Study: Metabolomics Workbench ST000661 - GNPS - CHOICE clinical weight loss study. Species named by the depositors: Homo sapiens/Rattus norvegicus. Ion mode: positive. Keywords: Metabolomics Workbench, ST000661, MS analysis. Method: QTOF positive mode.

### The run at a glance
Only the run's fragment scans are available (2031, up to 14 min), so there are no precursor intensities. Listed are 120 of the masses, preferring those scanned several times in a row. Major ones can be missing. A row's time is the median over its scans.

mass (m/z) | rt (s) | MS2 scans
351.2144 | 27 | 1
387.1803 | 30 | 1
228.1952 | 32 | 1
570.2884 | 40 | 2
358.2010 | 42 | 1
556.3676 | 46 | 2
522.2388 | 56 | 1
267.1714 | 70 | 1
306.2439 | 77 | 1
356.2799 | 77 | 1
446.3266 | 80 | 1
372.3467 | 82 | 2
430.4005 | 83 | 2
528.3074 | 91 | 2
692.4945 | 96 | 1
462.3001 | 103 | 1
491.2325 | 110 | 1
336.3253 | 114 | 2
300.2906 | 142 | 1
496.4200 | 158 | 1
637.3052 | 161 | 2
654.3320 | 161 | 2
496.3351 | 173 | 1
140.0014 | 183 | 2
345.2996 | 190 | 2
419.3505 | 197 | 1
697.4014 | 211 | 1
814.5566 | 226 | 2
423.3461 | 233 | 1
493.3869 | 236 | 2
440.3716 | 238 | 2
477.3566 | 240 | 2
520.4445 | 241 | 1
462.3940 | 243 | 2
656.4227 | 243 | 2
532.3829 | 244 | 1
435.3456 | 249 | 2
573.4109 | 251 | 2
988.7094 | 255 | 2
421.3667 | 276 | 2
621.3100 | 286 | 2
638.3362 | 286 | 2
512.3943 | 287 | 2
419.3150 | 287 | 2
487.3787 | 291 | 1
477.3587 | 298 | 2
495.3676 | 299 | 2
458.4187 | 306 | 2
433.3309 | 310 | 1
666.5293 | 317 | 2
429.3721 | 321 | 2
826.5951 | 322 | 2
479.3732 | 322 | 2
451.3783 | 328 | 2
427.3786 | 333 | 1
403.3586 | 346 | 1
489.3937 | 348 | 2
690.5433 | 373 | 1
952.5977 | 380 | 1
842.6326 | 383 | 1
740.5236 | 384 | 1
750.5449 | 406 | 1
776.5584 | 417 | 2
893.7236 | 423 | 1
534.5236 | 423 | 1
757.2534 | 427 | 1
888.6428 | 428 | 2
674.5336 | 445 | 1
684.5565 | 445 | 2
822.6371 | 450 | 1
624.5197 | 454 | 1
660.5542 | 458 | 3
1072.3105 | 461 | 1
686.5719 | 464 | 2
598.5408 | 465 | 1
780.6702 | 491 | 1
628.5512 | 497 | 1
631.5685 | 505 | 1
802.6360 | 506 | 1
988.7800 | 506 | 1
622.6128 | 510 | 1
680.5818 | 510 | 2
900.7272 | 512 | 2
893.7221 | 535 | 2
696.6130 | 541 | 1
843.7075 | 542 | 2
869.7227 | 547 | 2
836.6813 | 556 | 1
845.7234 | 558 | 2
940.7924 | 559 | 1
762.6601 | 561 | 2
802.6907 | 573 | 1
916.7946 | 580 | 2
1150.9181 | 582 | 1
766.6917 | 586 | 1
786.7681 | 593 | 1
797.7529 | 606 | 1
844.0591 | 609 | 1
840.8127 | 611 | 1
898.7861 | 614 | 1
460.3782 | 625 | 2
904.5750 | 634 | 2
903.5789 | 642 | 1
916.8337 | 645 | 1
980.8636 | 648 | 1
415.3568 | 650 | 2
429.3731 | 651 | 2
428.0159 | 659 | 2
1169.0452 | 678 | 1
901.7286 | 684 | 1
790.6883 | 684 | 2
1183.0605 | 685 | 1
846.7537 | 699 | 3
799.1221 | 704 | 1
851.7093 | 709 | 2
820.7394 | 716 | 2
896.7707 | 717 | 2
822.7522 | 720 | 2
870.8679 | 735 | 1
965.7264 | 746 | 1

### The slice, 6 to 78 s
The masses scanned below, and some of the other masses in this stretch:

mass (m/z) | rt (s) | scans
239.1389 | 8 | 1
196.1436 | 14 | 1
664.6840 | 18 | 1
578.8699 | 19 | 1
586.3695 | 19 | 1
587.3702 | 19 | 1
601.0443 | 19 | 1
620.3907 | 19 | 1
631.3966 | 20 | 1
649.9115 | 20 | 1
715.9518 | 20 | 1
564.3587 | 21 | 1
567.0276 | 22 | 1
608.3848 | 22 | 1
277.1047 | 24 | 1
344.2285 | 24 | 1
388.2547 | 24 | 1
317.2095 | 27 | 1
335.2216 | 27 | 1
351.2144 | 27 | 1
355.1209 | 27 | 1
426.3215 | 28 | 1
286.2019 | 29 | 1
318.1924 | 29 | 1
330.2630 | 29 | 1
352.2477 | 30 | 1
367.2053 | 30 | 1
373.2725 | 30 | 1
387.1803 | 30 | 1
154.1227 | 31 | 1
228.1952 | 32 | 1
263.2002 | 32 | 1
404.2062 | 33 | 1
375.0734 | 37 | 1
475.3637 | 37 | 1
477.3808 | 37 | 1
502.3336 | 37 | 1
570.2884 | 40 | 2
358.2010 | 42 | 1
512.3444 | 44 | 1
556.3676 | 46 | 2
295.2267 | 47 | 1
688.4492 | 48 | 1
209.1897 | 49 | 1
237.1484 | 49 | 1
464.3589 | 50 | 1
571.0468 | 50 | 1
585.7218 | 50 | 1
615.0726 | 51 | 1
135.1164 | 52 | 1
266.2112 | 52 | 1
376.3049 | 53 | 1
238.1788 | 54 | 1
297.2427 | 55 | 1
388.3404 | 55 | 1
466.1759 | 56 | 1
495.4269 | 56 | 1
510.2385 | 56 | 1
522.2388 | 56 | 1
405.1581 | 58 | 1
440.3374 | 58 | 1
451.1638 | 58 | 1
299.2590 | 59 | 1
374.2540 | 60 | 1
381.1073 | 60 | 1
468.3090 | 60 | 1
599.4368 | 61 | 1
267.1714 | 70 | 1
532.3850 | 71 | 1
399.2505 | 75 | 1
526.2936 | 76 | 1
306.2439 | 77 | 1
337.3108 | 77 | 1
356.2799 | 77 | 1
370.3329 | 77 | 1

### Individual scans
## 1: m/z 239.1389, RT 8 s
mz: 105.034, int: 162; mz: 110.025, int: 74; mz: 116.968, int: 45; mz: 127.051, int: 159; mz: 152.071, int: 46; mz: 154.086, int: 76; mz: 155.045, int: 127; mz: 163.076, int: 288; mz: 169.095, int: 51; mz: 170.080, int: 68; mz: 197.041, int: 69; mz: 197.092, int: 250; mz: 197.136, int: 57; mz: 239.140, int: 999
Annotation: Ion formula probably C12H19N2O3+. This ion alone may not settle the call.
Peak assignments:
239.140 = C12H19N2O3+ precursor
197.092 = C9H13N2O3+ loss of C3H6
163.076 = C10H11O2+ loss of C2H8N2O
155.045 = C6H7N2O3+ loss of C6H12
154.086 = C8H12NO2+ loss of C4H7NO
152.071 = C8H10NO2+ loss of C4H9NO
127.051 = C5H7N2O2+
105.034 = C7H5O+

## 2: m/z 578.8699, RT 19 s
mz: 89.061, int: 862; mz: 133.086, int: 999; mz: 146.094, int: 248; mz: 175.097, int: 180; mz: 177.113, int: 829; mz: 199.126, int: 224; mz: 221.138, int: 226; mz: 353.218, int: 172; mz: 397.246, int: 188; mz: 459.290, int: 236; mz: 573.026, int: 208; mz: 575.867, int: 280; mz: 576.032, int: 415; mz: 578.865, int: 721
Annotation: Low-mass fragments fit 133.086 C6H13O3+, 89.061 C4H9O2+. No confident formula. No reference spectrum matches.

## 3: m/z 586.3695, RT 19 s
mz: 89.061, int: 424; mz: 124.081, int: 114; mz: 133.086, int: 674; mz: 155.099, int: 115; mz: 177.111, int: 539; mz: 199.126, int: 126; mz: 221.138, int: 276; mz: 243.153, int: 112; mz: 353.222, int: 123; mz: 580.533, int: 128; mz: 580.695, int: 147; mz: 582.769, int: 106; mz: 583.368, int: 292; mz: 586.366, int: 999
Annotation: Low-mass fragments fit 133.086 C6H13O3+. No confident formula. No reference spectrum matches.

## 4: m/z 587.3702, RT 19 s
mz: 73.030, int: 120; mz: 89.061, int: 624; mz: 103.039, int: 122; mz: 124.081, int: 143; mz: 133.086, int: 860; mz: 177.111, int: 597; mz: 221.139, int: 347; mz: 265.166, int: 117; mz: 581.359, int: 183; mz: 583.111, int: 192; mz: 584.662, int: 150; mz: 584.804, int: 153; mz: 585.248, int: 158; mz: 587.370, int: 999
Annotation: Low-mass fragments fit 133.086 C6H13O3+, 103.039 C4H7O3+. No confident formula. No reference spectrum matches.

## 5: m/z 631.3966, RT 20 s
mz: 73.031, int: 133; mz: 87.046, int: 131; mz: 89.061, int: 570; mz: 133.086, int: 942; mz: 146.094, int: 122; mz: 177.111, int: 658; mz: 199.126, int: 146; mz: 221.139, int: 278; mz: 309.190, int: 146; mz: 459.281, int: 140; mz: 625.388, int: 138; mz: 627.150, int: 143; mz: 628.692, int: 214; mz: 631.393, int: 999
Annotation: No confident formula. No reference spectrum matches.

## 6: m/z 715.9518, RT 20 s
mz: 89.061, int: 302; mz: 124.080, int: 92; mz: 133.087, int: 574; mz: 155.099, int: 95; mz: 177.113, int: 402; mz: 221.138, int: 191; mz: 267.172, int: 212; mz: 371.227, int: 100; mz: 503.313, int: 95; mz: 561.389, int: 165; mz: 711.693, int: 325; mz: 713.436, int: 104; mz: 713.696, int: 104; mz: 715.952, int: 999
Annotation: Low-mass fragments fit 133.087 C6H13O3+. No confident formula. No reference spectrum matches.

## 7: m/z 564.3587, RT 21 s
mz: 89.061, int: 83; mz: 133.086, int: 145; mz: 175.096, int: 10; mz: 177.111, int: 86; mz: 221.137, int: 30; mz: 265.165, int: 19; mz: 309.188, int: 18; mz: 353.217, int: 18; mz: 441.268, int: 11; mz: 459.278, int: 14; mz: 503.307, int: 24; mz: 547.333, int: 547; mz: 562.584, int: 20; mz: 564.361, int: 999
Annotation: [M+NH4]+ of C24H50O13: dodecaethylene glycol, OCCOCCOCCOCCOCCOCCOCCOCCOCCOCCOCCOCCO.
Peak assignments:
564.361 = C24H54NO13+ precursor
547.333 = C24H51O13+ loss of NH3
503.307 = C22H47O12+ (piece *OCCOCCOCCOCCOCCOCCOCCOCCOCCOCCOCCO)
221.137 = C10H21O5+ (piece *CCOCCOCCOCCOCCO)
177.111 = C8H17O4+ (piece *CCOCCOCCOCCO)
133.086 = C6H13O3+ (piece *CCOCCOCCO)
Possible structures for C24H50O13 [M+NH4]+ (probability):
dodecaethylene glycol, OCCOCCOCCOCCOCCOCCOCCOCCOCCOCCOCCOCCO 0.95
something else 0.05

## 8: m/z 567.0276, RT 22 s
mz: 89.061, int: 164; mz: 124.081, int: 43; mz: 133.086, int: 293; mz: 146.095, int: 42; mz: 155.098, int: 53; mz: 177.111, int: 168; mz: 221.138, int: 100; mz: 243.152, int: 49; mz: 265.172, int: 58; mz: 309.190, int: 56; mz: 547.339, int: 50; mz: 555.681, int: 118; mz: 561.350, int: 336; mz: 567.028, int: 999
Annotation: Low-mass fragments fit 133.086 C6H13O3+, 89.061 C4H9O2+. No confident formula. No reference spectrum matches.

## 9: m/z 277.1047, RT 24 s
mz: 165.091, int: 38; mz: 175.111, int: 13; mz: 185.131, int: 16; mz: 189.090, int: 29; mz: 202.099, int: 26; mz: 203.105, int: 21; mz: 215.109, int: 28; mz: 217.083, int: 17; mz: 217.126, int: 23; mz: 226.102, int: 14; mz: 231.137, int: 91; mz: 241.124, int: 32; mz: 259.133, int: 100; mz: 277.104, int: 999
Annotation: Mass differences fit C2H2O3 to 203.105. No confident formula. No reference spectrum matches.

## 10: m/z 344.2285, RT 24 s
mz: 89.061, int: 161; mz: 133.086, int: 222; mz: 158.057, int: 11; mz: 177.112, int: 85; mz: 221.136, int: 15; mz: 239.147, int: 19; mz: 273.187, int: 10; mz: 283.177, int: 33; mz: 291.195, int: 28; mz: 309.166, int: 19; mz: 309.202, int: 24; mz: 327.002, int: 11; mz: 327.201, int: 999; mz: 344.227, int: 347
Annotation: [M+NH4]+ of C14H30O8: heptaethylene glycol, OCCOCCOCCOCCOCCOCCOCCO.
Peak assignments:
344.227 = C14H34NO8+ precursor
327.201 = C14H31O8+ loss of NH3
177.112 = C8H17O4+ (piece *CCOCCOCCOCCO)
133.086 = C6H13O3+ (piece *CCOCCOCCO)
Possible structures for C14H30O8 [M+NH4]+ (probability):
heptaethylene glycol, OCCOCCOCCOCCOCCOCCOCCO 0.96
something else 0.04

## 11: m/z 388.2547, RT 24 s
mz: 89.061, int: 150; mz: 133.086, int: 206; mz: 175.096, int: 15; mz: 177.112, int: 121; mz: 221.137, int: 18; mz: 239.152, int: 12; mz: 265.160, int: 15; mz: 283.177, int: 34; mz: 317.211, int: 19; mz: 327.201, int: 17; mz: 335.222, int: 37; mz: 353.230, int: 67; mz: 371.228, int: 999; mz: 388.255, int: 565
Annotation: [M+NH4]+ of C16H34O9: Octaethylene glycol, OCCOCCOCCOCCOCCOCCOCCOCCO.
Peak assignments:
388.255 = C16H38NO9+ precursor
371.228 = C16H35O9+ loss of NH3
177.112 = C8H17O4+ (piece *CCOCCOCCOCCO)
133.086 = C6H13O3+ (piece *CCOCCOCCO)
Possible structures for C16H34O9 [M+NH4]+ (probability):
Octaethylene glycol, OCCOCCOCCOCCOCCOCCOCCOCCO 0.90
something else 0.10

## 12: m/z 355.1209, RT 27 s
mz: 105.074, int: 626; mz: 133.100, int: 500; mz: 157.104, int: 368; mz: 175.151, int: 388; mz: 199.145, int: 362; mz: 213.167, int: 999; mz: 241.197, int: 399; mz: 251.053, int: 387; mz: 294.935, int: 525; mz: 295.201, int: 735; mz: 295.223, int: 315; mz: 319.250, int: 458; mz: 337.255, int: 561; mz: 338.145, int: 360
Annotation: No confident formula. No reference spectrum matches.

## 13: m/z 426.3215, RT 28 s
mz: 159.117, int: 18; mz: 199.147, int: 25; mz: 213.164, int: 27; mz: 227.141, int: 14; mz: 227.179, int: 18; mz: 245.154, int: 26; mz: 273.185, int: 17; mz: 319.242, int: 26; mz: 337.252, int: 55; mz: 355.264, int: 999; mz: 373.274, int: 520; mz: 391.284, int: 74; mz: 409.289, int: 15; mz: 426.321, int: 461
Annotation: Level 2: cholic acid | C24H40O5 | [M+NH4]+ | CC(CCC(=O)O)C1CCC2C3C(O)CC4CC(O)CCC4(C)C3CC(O)C12C No standard was run, so an isomer is possible.
Peak assignments:
426.321 = C24H44NO5+ precursor
391.284 = C24H39O4+ loss of H2O + NH3
373.274 = C24H37O3+ loss of 2 H2O + NH3
355.264 = C24H35O2+
337.252 = C24H33O+
227.179 = C17H23+
213.164 = C16H21+
159.117 = C12H15+

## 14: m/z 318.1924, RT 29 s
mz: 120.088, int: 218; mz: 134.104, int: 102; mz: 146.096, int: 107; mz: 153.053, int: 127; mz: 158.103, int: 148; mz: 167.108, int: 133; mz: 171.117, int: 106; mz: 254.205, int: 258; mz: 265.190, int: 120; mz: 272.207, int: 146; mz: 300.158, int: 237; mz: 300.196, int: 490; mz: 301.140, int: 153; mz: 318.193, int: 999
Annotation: Low-mass fragments fit 146.096 C10H12N+. No confident formula. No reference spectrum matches.

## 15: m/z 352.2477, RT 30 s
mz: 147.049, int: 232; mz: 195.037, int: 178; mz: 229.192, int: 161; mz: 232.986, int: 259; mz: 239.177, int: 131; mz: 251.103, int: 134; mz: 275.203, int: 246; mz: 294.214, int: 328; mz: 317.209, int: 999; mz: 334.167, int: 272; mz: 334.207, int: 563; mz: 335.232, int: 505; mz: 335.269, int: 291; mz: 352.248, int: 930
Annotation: Ion formula probably C20H34NO4+.

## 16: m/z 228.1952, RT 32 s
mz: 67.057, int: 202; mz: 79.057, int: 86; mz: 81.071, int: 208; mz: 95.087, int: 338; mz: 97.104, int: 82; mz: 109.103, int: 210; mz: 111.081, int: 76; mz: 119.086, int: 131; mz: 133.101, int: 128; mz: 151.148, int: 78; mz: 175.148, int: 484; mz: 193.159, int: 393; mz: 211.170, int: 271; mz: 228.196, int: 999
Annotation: Composition C13H26NO2+; not identified further.
Peak assignments:
228.196 = C13H26NO2+ precursor
211.170 = C13H23O2+ loss of NH3
193.159 = C13H21O+ loss of H2O + NH3
175.148 = C13H19+ loss of 2 H2O + NH3
151.148 = C11H19+ loss of C2H7NO2
133.101 = C10H13+
119.086 = C9H11+
111.081 = C7H11O+

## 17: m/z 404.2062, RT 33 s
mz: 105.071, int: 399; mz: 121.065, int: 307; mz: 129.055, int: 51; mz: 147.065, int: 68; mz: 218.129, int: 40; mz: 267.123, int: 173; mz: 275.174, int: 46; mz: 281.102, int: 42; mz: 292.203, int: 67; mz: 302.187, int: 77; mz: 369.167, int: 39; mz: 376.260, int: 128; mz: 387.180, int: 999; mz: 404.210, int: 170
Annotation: Ion C22H30NO6+, likely [M+NH4]+ of C22H26O6; structure open.
Peak assignments:
404.210 = C22H30NO6+ precursor
387.180 = C22H27O6+ loss of NH3
281.102 = C14H17O6+
267.123 = C14H19O5+
147.065 = C6H11O4+
129.055 = C6H9O3+
121.065 = C8H9O+
105.071 = C8H9+
Possible structures for C22H26O6 [M+NH4]+ (probability):
Cc1ccc(C2OC3COC(c4ccc(C)cc4)OC3C(C(O)CO)O2)cc1 0.47
Cc1cccc(C2OC3COC(c4cccc(C)c4)OC3C(C(O)CO)O2)c1 0.06
Cc1ccccc1C1OC2COC(c3ccccc3C)OC2C(C(O)CO)O1 0.05
Cc1ccc(C2OCC(C3OC(c4ccc(C)cc4)OC3C(O)CO)O2)cc1 0.04
something else 0.38

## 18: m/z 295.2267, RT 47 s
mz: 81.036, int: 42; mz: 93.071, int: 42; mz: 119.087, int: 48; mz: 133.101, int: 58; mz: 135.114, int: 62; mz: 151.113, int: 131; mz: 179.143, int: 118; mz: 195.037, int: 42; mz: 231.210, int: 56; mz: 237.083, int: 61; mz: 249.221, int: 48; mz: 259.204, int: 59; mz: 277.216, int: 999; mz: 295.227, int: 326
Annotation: Composition C18H31O3+; not identified further.
Peak assignments:
295.227 = C18H31O3+ precursor
277.216 = C18H29O2+ loss of H2O
249.221 = C17H29O+ loss of CH2O2
231.210 = C17H27+ loss of CH2O2 + H2O
179.143 = C12H19O+
151.113 = C10H15O+
133.101 = C10H13+

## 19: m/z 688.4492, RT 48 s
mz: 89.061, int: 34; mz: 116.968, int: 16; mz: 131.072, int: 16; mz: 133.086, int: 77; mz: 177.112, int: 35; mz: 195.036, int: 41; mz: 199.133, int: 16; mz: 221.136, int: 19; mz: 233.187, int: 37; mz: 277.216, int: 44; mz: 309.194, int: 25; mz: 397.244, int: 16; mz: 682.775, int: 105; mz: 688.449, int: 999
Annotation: Low-mass fragments fit 133.086 C6H13O3+. No confident formula. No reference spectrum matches.

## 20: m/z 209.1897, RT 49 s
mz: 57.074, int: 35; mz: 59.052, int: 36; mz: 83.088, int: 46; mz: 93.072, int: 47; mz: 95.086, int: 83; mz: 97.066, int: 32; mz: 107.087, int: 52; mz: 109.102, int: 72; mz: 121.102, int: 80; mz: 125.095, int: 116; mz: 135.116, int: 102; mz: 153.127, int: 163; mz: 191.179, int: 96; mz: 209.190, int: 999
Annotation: Composition C14H25O+; not identified further.
Peak assignments:
209.190 = C14H25O+ precursor
191.179 = C14H23+ loss of H2O
153.127 = C10H17O+ loss of C4H8
135.116 = C10H15+ loss of C4H10O
125.095 = C8H13O+ loss of C6H12
121.102 = C9H13+ loss of C5H12O
109.102 = C8H13+
107.087 = C8H11+
95.086 = C7H11+
Possible structures for C14H26O2 [M+H-H2O]+ (probability):
2,4,7,9-Tetramethyl-5-decyne-4,7-diol, CC(C)CC(C)(O)C#CC(C)(O)CC(C)C 0.16
something else 0.84

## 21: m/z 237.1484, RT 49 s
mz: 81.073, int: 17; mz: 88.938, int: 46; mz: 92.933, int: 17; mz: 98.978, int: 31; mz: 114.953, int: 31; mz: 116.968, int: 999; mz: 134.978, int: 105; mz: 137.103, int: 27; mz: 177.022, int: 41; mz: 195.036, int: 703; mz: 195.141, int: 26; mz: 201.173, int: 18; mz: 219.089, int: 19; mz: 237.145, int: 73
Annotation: Ion formula probably C14H21O3+. This spectrum alone may not be enough to confirm it. Much of the strong signal is not assigned to this ion.

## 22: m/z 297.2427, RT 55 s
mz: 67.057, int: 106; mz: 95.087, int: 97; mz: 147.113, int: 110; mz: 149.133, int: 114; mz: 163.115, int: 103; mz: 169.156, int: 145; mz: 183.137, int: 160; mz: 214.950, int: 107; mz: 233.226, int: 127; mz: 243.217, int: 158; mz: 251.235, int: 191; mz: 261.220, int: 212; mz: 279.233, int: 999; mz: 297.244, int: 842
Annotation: Composition C18H33O3+; not identified further.
Peak assignments:
297.244 = C18H33O3+ precursor
279.233 = C18H31O2+ loss of H2O
233.226 = C17H29+ loss of CH2O2 + H2O
183.137 = C11H19O2+
149.133 = C11H17+

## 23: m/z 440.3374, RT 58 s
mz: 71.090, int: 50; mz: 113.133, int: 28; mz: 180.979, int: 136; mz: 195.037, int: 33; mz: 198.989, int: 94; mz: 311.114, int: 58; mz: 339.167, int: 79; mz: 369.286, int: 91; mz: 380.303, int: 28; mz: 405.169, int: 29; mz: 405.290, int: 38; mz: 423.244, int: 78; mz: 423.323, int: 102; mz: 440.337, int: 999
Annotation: Low-mass fragments fit 113.133 C8H17+. No confident formula. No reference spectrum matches.

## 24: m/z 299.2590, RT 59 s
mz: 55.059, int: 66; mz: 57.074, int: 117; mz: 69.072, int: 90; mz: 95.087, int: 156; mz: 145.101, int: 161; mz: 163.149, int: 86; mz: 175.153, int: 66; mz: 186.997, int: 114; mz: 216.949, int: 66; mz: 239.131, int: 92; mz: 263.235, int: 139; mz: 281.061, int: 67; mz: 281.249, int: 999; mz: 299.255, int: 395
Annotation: Ion C18H35O3+, likely [M+H]+ of C18H34O3; structure open.
Peak assignments:
299.255 = C18H35O3+ precursor
281.249 = C18H33O2+ loss of H2O
163.149 = C12H19+
145.101 = C11H13+
Possible structures (probability):
10-Oxooctadecanoic acid, CCCCCCCCC(=O)CCCCCCCCC(=O)O as [M+H]+ 0.08
12-Oxooctadecanoic acid, CCCCCCC(=O)CCCCCCCCCCC(=O)O as [M+H]+ 0.04
9,10-Dihydroxystearic acid, CCCCCCCCC(O)C(O)CCCCCCCC(=O)O as [M+H-H2O]+ 0.03
something else 0.85

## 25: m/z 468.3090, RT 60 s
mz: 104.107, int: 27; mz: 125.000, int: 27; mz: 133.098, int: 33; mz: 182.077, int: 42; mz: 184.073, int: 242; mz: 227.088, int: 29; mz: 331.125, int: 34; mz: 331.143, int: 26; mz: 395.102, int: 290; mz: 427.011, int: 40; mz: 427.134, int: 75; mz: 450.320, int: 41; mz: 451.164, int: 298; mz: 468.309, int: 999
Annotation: [M+H]+ of LPC 14:0, C22H46NO7P (rule-based lipid annotation).
Peak assignments:
468.309 = C22H47NO7P+ precursor
184.073 = C5H15NO4P+
125.000 = C2H6O4P+
104.107 = C5H14NO+

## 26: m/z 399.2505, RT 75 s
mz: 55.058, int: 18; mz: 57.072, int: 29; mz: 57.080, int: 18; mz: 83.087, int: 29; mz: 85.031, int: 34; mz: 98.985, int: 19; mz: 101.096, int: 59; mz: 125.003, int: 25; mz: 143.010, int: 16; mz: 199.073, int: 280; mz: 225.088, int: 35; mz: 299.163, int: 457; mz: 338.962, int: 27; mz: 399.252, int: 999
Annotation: Tri(butoxyethyl)phosphate, C18H39O7P, [M+H]+, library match (level 2). SMILES C(COCCCC)OP(=O)(OCCOCCCC)OCCOCCCC.
Peak assignments:
399.252 = C18H40O7P+ precursor
299.163 = C12H28O6P+ (piece *OP(=O)(OCCOCCCC)OCCOCCCC)
225.088 = C8H18O5P+
199.073 = C6H16O5P+
143.010 = C2H8O5P+
101.096 = C6H13O+ (piece *CCOCCCC)
98.985 = H4O4P+

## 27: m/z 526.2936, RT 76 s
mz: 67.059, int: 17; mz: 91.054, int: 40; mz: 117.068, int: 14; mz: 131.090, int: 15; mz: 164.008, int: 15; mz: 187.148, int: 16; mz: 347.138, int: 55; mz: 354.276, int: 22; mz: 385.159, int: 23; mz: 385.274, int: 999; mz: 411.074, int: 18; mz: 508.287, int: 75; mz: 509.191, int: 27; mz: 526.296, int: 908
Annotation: Lipid: LPE 22:6 (C27H44NO7P, [M+H]+).
Peak assignments:
526.296 = C27H45NO7P+ precursor
385.274 = C25H37O3+

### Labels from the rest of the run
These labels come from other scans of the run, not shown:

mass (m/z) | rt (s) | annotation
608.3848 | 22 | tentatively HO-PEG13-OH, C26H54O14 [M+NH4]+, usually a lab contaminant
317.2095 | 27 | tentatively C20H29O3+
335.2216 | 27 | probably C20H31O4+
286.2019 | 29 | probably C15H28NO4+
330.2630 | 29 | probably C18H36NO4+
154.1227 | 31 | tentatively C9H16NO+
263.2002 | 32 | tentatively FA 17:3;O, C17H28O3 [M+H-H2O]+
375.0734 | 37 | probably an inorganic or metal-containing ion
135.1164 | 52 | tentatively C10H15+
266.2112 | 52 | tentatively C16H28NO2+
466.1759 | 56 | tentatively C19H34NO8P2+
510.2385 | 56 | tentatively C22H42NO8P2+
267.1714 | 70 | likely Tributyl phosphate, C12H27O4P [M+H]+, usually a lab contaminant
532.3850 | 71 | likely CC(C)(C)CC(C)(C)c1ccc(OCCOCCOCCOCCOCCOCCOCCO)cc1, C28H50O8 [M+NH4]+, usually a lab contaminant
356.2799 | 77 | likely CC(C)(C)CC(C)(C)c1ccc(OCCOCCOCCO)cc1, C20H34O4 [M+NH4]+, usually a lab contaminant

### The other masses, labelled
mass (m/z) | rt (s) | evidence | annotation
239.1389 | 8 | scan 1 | tentatively C12H19N2O3+
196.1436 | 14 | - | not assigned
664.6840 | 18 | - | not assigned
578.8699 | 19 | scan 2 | not assigned
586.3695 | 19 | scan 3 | not assigned
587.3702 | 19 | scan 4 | not assigned
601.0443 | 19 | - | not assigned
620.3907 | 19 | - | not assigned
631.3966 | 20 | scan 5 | not assigned
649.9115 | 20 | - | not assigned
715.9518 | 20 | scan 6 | not assigned
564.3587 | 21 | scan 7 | dodecaethylene glycol, C24H50O13 [M+NH4]+, usually a lab contaminant
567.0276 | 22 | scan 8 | not assigned
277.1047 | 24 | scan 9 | not assigned
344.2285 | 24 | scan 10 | heptaethylene glycol, C14H30O8 [M+NH4]+, usually a lab contaminant
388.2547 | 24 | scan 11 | Octaethylene glycol, C16H34O9 [M+NH4]+, usually a lab contaminant
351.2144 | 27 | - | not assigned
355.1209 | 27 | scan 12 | not assigned
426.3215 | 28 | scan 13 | putatively cholic acid, C24H40O5 [M+NH4]+
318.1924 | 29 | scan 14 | not assigned
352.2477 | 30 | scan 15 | tentatively C20H34NO4+
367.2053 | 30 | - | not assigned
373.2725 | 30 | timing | probably [M+H-2H2O]+ of the molecule that gives 426.3215 (putatively cholic acid)
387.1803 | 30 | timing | probably [M+H]+ of the molecule that gives 404.2062 (C22H26O6)
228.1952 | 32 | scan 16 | C13H26NO2+
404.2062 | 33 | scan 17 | probably C22H26O6 [M+NH4]+
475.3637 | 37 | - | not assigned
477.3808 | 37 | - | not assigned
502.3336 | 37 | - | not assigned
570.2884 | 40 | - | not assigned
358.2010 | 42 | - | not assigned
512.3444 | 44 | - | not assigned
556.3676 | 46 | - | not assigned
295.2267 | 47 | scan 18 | C18H31O3+
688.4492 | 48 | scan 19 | not assigned
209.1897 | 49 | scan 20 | C14H25O+
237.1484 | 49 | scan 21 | tentatively C14H21O3+ (the spectrum may be mixed)
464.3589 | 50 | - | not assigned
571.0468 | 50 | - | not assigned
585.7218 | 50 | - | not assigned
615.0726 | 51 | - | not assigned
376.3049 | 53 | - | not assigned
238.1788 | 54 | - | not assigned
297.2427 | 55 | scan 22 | C18H33O3+
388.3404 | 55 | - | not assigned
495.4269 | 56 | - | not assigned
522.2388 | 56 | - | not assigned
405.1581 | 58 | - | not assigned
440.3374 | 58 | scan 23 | not assigned
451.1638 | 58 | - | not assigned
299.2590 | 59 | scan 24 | probably C18H34O3 [M+H]+
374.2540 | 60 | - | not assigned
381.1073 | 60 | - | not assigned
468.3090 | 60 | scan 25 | LPC 14:0, C22H46NO7P [M+H]+
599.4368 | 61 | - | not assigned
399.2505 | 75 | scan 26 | putatively Tri(butoxyethyl)phosphate, C18H39O7P [M+H]+, usually a lab contaminant
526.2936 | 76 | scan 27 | LPE 22:6, C27H44NO7P [M+H]+
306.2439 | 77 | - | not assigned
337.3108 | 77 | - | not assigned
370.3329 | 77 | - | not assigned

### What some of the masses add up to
- At 28 s, 2 masses probably come from one molecule, putatively cholic acid (C24H40O5): 426.3215 [M+NH4]+ and 373.2725 [M+H-2H2O]+.
- At 33 s, 2 masses probably come from one molecule, C22H26O6: 404.2062 [M+NH4]+ and 387.1803 [M+H]+.